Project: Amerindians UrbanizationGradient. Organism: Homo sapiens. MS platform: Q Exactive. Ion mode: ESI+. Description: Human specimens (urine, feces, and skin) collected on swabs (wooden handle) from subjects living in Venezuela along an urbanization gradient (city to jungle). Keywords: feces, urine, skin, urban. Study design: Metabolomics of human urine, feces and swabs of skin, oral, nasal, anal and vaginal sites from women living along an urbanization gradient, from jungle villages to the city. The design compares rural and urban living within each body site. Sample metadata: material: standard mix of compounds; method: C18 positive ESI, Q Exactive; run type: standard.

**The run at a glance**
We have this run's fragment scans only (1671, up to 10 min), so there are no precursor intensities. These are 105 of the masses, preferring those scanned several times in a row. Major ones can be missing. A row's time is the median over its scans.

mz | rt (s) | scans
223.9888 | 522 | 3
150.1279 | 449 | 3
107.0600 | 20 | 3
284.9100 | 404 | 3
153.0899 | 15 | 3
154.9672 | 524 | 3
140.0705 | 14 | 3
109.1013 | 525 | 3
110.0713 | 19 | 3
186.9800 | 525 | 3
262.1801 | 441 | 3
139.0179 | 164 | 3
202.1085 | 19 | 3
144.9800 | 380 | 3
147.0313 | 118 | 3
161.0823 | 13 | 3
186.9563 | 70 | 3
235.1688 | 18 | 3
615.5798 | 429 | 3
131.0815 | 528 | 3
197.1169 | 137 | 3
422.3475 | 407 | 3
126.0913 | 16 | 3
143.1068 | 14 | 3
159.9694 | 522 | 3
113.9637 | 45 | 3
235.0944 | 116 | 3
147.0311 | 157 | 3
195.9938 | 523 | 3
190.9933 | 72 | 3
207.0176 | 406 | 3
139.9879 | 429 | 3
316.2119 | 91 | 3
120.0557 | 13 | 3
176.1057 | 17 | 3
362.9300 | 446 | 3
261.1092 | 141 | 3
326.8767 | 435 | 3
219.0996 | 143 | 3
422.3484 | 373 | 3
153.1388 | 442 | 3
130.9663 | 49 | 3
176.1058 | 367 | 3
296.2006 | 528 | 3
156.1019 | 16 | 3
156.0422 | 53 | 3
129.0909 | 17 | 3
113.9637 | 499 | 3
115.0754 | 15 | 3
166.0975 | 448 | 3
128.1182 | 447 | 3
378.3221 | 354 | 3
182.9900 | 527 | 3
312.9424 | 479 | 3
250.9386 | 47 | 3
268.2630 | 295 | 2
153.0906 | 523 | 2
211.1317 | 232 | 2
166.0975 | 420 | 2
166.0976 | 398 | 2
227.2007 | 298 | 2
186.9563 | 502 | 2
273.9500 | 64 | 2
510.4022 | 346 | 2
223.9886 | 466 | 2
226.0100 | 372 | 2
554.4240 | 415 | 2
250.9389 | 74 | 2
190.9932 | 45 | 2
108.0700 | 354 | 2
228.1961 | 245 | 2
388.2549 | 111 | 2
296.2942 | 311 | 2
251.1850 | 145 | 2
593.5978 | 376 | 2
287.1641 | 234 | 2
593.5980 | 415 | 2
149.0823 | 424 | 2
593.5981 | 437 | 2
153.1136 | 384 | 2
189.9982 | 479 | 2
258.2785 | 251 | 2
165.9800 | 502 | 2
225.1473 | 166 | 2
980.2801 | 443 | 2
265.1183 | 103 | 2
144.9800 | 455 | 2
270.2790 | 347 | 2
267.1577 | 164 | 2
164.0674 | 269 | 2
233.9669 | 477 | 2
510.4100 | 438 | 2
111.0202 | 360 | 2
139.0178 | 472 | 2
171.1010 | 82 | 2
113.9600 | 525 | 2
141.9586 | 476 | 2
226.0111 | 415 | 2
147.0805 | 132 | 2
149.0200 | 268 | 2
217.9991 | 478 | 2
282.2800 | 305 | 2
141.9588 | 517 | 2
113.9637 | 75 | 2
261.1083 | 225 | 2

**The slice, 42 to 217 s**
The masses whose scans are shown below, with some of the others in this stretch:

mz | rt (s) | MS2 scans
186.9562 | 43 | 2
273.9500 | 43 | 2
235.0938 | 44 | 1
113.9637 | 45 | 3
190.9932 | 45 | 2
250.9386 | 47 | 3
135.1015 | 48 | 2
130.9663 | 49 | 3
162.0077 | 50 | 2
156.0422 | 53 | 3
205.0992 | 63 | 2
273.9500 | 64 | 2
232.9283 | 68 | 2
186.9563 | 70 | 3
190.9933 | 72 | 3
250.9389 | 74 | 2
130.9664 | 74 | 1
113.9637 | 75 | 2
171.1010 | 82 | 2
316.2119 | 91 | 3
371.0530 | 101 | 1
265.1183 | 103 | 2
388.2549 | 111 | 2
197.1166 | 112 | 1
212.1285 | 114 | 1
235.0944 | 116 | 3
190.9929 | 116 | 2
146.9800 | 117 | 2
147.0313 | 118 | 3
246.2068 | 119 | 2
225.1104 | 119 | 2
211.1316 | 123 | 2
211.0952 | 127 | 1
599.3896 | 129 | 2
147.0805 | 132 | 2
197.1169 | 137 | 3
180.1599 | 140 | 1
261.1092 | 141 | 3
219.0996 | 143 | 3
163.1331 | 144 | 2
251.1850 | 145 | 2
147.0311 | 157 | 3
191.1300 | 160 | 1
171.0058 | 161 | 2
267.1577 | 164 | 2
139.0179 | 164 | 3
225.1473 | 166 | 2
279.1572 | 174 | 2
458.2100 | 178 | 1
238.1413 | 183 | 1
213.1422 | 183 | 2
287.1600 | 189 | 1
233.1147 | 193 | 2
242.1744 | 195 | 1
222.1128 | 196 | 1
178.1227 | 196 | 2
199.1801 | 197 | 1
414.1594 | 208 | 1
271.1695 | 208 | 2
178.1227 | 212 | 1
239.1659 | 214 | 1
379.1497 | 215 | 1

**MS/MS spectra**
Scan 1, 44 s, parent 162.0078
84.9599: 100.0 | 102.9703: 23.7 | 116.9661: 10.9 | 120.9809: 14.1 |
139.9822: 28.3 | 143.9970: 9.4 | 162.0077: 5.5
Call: Reads as inorganic or metal-containing ion. (p = 0.80)

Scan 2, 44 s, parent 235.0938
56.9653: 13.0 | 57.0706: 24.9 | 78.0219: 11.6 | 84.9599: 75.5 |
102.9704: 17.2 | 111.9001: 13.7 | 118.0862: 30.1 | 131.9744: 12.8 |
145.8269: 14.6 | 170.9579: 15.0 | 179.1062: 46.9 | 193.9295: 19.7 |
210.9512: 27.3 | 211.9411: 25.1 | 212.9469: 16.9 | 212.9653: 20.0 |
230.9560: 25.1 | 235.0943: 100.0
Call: Best ion formula, uncertain: C11H16NaO4+. This ion alone may not settle the call.

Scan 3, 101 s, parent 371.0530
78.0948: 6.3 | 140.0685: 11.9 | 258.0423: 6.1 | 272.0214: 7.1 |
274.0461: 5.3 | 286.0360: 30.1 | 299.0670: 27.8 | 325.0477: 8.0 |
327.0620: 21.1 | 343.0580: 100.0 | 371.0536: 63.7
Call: Losses from the precursor: CO to 343.0580. Candidate ion formulas, none certain: C12H16N2NaO8S+ 0.20; C18H15N2O3S2+ 0.20. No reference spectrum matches.

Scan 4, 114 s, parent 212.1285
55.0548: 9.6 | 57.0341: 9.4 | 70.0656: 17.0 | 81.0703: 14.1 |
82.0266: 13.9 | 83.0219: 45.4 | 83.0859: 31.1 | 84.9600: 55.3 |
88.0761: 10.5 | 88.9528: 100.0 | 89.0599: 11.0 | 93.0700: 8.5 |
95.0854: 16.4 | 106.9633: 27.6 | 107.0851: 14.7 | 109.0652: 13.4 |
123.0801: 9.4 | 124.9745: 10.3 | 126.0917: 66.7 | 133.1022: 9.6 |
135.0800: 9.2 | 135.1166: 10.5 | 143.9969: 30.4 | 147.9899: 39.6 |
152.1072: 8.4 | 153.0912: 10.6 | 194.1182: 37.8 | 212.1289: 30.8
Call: Best ion formula, uncertain: C11H18NO3+.

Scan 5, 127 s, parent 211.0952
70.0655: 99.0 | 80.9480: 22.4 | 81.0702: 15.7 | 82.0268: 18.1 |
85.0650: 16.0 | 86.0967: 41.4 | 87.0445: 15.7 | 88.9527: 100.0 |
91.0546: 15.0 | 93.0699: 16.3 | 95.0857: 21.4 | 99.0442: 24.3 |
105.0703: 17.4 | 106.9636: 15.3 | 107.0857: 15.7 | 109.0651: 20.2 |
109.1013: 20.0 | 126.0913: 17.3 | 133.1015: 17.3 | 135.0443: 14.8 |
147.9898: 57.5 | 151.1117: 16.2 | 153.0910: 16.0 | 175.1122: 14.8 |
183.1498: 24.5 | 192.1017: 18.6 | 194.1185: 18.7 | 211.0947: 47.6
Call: By mass alone: 133.1015 C10H13+, 109.1013 C8H13+, 109.0651 C7H9O+, 107.0857 C8H11+, 105.0703 C8H9+, 99.0442 C5H7O2+, 95.0857 C7H11+, 93.0699 C7H9+, 91.0546 C7H7+, 87.0445 C4H7O2+, 85.0650 C5H9O+, 81.0702 C6H9+, 70.0655 C4H8N+. Often a marker: 70.0655 (proline immonium); isomers are possible. Formula: undetermined. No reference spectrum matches.

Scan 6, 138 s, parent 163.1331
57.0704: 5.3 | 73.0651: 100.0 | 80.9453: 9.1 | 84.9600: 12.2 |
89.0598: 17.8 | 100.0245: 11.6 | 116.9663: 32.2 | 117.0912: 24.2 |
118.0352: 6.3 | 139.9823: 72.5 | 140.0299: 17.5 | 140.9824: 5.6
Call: Likely Diethylene glycol diethyl ether, CCOCCOCCOCC (C8H18O3, [M+H]+). Much of the strong signal is not assigned to this ion.

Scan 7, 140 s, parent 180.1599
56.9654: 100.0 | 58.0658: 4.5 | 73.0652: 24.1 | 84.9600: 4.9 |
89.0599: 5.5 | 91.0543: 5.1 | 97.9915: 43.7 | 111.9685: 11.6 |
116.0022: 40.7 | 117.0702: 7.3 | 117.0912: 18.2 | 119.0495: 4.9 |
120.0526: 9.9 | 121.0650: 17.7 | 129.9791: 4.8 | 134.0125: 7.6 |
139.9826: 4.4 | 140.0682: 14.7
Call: Appears at about the same time as scan 6, and the two masses fit one molecule, C8H18O3, as [M+H]+ there and [M+NH4]+ here. So this ion is probably C8H22NO3+.

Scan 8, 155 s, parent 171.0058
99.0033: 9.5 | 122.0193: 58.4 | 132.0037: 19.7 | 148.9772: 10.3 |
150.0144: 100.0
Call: Best ion formula, uncertain: C8H4NaO3+. This ion alone may not settle the call. Much of the strong signal is not assigned to this ion.

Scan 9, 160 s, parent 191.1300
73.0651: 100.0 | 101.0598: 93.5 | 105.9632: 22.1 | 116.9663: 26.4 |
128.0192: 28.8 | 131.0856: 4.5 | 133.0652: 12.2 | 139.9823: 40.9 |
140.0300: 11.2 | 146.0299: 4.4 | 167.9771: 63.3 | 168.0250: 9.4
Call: By mass alone: 73.0651 C4H9O+. Formula: undetermined. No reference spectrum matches.

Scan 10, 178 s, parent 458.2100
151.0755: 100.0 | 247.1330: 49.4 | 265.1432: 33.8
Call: Candidate ion formulas, none certain: C24H32N3O4S+ 0.18. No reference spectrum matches.

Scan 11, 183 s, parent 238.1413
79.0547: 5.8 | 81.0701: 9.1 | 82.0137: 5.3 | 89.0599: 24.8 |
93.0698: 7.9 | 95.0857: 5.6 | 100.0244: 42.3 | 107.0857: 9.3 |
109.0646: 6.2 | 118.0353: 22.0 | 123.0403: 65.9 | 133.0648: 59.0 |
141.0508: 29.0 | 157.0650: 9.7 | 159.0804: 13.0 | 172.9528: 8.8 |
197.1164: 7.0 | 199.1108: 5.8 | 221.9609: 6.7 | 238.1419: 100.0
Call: The ion is C11H21NNaO3+. This ion alone may not settle the call.

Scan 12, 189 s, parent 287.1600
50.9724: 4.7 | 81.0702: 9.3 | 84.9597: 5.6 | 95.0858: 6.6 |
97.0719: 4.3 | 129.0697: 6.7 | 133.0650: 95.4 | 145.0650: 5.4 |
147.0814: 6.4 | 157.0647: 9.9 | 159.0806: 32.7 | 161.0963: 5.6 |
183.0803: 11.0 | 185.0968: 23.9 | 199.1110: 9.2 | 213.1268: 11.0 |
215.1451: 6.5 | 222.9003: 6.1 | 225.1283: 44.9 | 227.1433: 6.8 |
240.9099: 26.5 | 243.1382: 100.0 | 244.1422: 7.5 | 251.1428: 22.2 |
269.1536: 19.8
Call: By mass alone: 95.0858 C7H11+, 81.0702 C6H9+. Formula: undetermined. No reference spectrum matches.

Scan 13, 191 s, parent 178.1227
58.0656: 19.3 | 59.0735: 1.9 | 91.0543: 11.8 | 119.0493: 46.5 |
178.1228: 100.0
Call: The ion is C11H16NO+. (p = 1.00).
Chance of each structure for C11H16NO [M]+:
- (3-formylphenyl)methyl-trimethylazanium, C[N+](C)(C)Cc1cccc(C=O)c1: 31%
- (2-formylphenyl)methyl-trimethylazanium, C[N+](C)(C)Cc1ccccc1C=O: 27%
- trimethyl(phenacyl)azanium, C[N+](C)(C)CC(=O)c1ccccc1: 16%
- (4-formylphenyl)methyl-trimethylazanium, C[N+](C)(C)Cc1ccc(C=O)cc1: 4%
- none of these: 22%
Fragment ions:
- 58.0656: C3H8N+ (C8H8O lost)
- 91.0543: C7H7+ (C4H9NO lost)
- 119.0493: C8H7O+ (C3H9N lost)
- 178.1228: precursor

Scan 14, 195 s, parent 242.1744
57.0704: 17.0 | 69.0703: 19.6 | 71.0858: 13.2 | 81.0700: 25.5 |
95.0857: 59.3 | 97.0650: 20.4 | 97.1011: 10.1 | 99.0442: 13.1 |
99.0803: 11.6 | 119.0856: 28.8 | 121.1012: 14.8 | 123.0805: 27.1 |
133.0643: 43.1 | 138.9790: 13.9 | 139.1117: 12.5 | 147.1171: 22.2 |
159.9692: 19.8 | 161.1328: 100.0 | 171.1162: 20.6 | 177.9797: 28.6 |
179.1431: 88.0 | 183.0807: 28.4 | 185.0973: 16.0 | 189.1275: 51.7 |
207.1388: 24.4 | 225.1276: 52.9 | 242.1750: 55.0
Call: Best ion formula, uncertain: C13H24NO3+. (p = 0.83).
Fragment ions:
- 57.0704: C4H9+ (C9H15NO3 lost)
- 69.0703: C5H9+ (C8H15NO3 lost)
- 71.0858: C5H11+ (C8H13NO3 lost)
- 81.0700: C6H9+ (C7H15NO3 lost)
- 95.0857: C7H11+ (C6H13NO3 lost)
- 97.0650: C6H9O+ (C7H15NO2 lost)
- 97.1011: C7H13+ (C6H11NO3 lost)
- 99.0442: C5H7O2+ (C8H17NO lost)
- 99.0803: C6H11O+ (C7H13NO2 lost)
- 119.0856: C9H11+
- 121.1012: C9H13+ (C4H11NO3 lost)
- 123.0805: C8H11O+ (C5H13NO2 lost)
- 133.0643: C9H9O+
- 139.1117: C9H15O+ (C4H9NO2 lost)
- 147.1171: C11H15+
- 161.1328: C12H17+
- 171.1162: C13H15+
- 179.1431: C12H19O+ (CH5NO2 lost)
- 189.1275: C13H17O+ (2 H2O + NH3 lost)
- 207.1388: C13H19O2+ (H2O + NH3 lost)
- 242.1750: precursor

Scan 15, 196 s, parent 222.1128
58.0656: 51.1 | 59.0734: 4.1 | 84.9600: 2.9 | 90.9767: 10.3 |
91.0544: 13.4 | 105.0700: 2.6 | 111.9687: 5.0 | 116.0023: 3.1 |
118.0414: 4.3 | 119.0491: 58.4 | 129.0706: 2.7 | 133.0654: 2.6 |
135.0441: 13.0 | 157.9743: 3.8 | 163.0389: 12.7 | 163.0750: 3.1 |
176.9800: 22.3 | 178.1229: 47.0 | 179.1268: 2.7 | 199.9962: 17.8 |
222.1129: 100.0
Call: The ion is C12H16NO3+. (p = 1.00).
Chance of each structure for C12H16NO3 [M]+:
- C[N+](C)(C)CC(=O)c1ccc(C(=O)O)cc1 (in silico): 10%
- C[N+](C)(C)C(C(=O)O)C(=O)c1ccccc1 (in silico): 10%
- none of these: 80%
Fragment ions:
- 58.0656: C3H8N+ (C9H8O3 lost)
- 91.0544: C7H7+ (C5H9NO3 lost)
- 105.0700: C8H9+ (C4H7NO3 lost)
- 119.0491: C8H7O+ (C4H9NO2 lost)
- 129.0706: C10H9+ (C2H7NO3 lost)
- 133.0654: C9H9O+ (C3H7NO2 lost)
- 135.0441: C8H7O2+ (C4H9NO lost)
- 163.0389: C9H7O3+ (C3H9N lost)
- 163.0750: C10H11O2+ (C2H5NO lost)
- 178.1229: C11H16NO+ (CO2 lost)
- 222.1129: precursor

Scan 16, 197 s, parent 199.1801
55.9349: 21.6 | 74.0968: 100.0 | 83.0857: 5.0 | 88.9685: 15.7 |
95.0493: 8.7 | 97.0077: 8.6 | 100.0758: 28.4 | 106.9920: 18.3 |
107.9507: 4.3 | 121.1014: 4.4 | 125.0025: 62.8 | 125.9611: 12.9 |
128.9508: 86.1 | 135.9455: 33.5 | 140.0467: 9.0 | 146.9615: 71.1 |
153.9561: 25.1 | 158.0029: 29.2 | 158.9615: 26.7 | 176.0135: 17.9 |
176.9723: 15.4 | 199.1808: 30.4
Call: Best ion formula, uncertain: C11H23N2O+. This ion alone may not settle the call. Much of the strong signal is not assigned to this ion.

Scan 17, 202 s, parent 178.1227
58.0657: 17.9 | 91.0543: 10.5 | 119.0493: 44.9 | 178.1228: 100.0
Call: The ion is C11H16NO+. (p = 1.00). Class: Benzene and substituted derivatives.
Chance of each structure for C11H16NO [M]+:
- (3-formylphenyl)methyl-trimethylazanium, C[N+](C)(C)Cc1cccc(C=O)c1: 31%
- (2-formylphenyl)methyl-trimethylazanium, C[N+](C)(C)Cc1ccccc1C=O: 27%
- trimethyl(phenacyl)azanium, C[N+](C)(C)CC(=O)c1ccccc1: 16%
- (4-formylphenyl)methyl-trimethylazanium, C[N+](C)(C)Cc1ccc(C=O)cc1: 4%
- none of these: 22%
Fragment ions:
- 58.0657: C3H8N+ (C8H8O lost)
- 91.0543: C7H7+ (C4H9NO lost)
- 119.0493: C8H7O+ (C3H9N lost)
- 178.1228: precursor

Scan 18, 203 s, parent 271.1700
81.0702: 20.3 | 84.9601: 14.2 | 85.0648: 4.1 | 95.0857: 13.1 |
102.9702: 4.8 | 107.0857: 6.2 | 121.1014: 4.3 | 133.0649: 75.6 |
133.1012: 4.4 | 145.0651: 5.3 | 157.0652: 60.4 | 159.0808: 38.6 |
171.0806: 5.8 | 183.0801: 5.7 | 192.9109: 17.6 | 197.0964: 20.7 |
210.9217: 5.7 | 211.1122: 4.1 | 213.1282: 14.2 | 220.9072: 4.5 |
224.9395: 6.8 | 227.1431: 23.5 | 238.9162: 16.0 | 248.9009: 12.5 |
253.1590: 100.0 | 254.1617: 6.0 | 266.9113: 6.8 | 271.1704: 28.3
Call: The ion is C18H23O2+. (p = 1.00).
Fragment ions:
- 81.0702: C6H9+ (C12H14O2 lost)
- 85.0648: C5H9O+ (C13H14O lost)
- 95.0857: C7H11+ (C11H12O2 lost)
- 107.0857: C8H11+ (C10H12O2 lost)
- 121.1014: C9H13+ (C9H10O2 lost)
- 133.0649: C9H9O+ (C9H14O lost)
- 133.1012: C10H13+ (C8H10O2 lost)
- 145.0651: C10H9O+ (C8H14O lost)
- 157.0652: C11H9O+ (C7H14O lost)
- 159.0808: C11H11O+ (C7H12O lost)
- 171.0806: C12H11O+ (C6H12O lost)
- 183.0801: C13H11O+ (C5H12O lost)
- 197.0964: C14H13O+ (C4H10O lost)
- 211.1122: C15H15O+ (C3H8O lost)
- 213.1282: C15H17O+ (C3H6O lost)
- 227.1431: C16H19O+ (C2H4O lost)
- 253.1590: C18H21O+ (H2O lost)
- 271.1704: precursor

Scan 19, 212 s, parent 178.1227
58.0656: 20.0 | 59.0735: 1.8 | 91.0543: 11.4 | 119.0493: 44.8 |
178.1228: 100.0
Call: The ion is C11H16NO+. (p = 1.00).
Chance of each structure for C11H16NO [M]+:
- (3-formylphenyl)methyl-trimethylazanium, C[N+](C)(C)Cc1cccc(C=O)c1: 31%
- (2-formylphenyl)methyl-trimethylazanium, C[N+](C)(C)Cc1ccccc1C=O: 27%
- trimethyl(phenacyl)azanium, C[N+](C)(C)CC(=O)c1ccccc1: 16%
- (4-formylphenyl)methyl-trimethylazanium, C[N+](C)(C)Cc1ccc(C=O)cc1: 4%
- none of these: 22%
Fragment ions:
- 58.0656: C3H8N+ (C8H8O lost)
- 91.0543: C7H7+ (C4H9NO lost)
- 119.0493: C8H7O+ (C3H9N lost)
- 178.1228: precursor

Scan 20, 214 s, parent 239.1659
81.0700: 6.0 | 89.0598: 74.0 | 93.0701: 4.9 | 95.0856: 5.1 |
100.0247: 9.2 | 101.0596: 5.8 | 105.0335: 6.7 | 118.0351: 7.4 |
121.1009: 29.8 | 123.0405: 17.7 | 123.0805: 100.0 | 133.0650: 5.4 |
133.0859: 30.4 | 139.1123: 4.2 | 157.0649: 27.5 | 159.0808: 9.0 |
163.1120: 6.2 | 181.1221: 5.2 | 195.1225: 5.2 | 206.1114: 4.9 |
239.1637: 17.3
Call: C14H23O3+; most likely C14H22O3 as [M+H]+. No structure assigned. (p = 0.79).
Fragment ions:
- 81.0700: C6H9+ (C8H14O3 lost)
- 93.0701: C7H9+ (C7H14O3 lost)
- 95.0856: C7H11+ (C7H12O3 lost)
- 101.0596: C5H9O2+ (C9H14O lost)
- 105.0335: C7H5O+
- 121.1009: C9H13+ (C5H10O3 lost)
- 123.0805: C8H11O+ (C6H12O2 lost)
- 139.1123: C9H15O+ (C5H8O2 lost)
- 159.0808: C11H11O+
- 163.1120: C11H15O+ (C3H8O2 lost)
- 181.1221: C11H17O2+ (C3H6O lost)
- 239.1637: precursor

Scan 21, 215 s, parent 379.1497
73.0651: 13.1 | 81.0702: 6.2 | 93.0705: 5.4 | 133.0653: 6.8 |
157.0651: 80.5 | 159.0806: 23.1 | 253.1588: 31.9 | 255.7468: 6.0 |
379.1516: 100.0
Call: By mass alone: 93.0705 C7H9+, 81.0702 C6H9+, 73.0651 C4H9O+. Formula: undetermined. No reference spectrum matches.

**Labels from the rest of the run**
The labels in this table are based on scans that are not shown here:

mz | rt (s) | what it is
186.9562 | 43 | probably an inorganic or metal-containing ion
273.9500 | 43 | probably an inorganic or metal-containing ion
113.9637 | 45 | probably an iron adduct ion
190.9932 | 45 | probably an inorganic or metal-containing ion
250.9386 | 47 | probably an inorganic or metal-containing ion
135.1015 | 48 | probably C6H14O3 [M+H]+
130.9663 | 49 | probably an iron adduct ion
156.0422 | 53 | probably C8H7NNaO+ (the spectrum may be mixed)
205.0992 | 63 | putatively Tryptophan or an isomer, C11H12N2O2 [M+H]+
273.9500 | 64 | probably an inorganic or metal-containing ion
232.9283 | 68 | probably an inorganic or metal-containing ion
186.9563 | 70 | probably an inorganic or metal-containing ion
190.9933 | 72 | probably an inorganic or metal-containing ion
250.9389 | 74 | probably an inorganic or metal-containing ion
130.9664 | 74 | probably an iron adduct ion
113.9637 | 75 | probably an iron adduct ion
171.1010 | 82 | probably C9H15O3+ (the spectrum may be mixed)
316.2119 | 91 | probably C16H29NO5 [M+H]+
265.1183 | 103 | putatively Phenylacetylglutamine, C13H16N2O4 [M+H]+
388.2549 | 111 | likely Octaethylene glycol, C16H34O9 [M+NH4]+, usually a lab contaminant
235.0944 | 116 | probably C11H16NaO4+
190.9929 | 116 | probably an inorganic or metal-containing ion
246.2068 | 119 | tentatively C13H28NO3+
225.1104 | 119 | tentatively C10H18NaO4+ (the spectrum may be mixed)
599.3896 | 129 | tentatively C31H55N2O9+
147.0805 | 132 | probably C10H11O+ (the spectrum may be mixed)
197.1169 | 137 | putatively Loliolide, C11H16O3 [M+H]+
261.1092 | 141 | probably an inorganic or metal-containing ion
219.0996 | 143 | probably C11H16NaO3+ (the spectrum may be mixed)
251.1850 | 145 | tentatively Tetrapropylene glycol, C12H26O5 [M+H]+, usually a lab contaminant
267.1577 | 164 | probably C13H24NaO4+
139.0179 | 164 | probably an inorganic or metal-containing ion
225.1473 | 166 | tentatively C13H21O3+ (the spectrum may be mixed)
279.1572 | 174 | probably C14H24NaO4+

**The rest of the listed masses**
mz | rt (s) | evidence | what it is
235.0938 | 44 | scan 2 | tentatively C11H16NaO4+
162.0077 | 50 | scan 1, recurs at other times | probably an inorganic or metal-containing ion (perhaps background, or a peak's tail)
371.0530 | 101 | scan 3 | unassigned
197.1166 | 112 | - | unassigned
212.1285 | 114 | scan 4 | tentatively C11H18NO3+
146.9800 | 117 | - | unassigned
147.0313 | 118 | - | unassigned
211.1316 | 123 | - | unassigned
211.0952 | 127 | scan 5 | unassigned
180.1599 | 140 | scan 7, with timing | probably [M+NH4]+ of the molecule that gives 163.1331 (likely Diethylene glycol diethyl ether), usually a lab contaminant
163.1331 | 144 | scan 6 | likely Diethylene glycol diethyl ether, C8H18O3 [M+H]+ (the spectrum may be mixed), usually a lab contaminant
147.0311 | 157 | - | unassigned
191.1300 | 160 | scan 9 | unassigned
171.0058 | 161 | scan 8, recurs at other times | tentatively C8H4NaO3+ (the spectrum may be mixed) (perhaps background, or a peak's tail)
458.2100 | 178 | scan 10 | unassigned
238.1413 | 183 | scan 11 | probably C11H21NNaO3+
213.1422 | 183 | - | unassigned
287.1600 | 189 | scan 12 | unassigned
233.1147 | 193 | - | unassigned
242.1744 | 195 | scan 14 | tentatively C13H24NO3+
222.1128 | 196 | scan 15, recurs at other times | C12H16NO3+ (perhaps background, or a peak's tail)
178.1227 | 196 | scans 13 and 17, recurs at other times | C11H16NO+ (perhaps background, or a peak's tail)
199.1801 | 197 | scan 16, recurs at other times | tentatively C11H23N2O+ (the spectrum may be mixed) (perhaps background, or a peak's tail)
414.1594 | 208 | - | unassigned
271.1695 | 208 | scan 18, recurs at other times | C18H23O2+ (perhaps background, or a peak's tail)
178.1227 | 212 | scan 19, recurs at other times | C11H16NO+ (perhaps background, or a peak's tail)
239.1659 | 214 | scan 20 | probably C14H22O3 [M+H]+
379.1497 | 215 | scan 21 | unassigned

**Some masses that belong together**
- At 144 s, 2 masses probably come from one molecule, likely Diethylene glycol diethyl ether (C8H18O3), usually a lab contaminant: 163.1331 [M+H]+ and 180.1599 [M+NH4]+.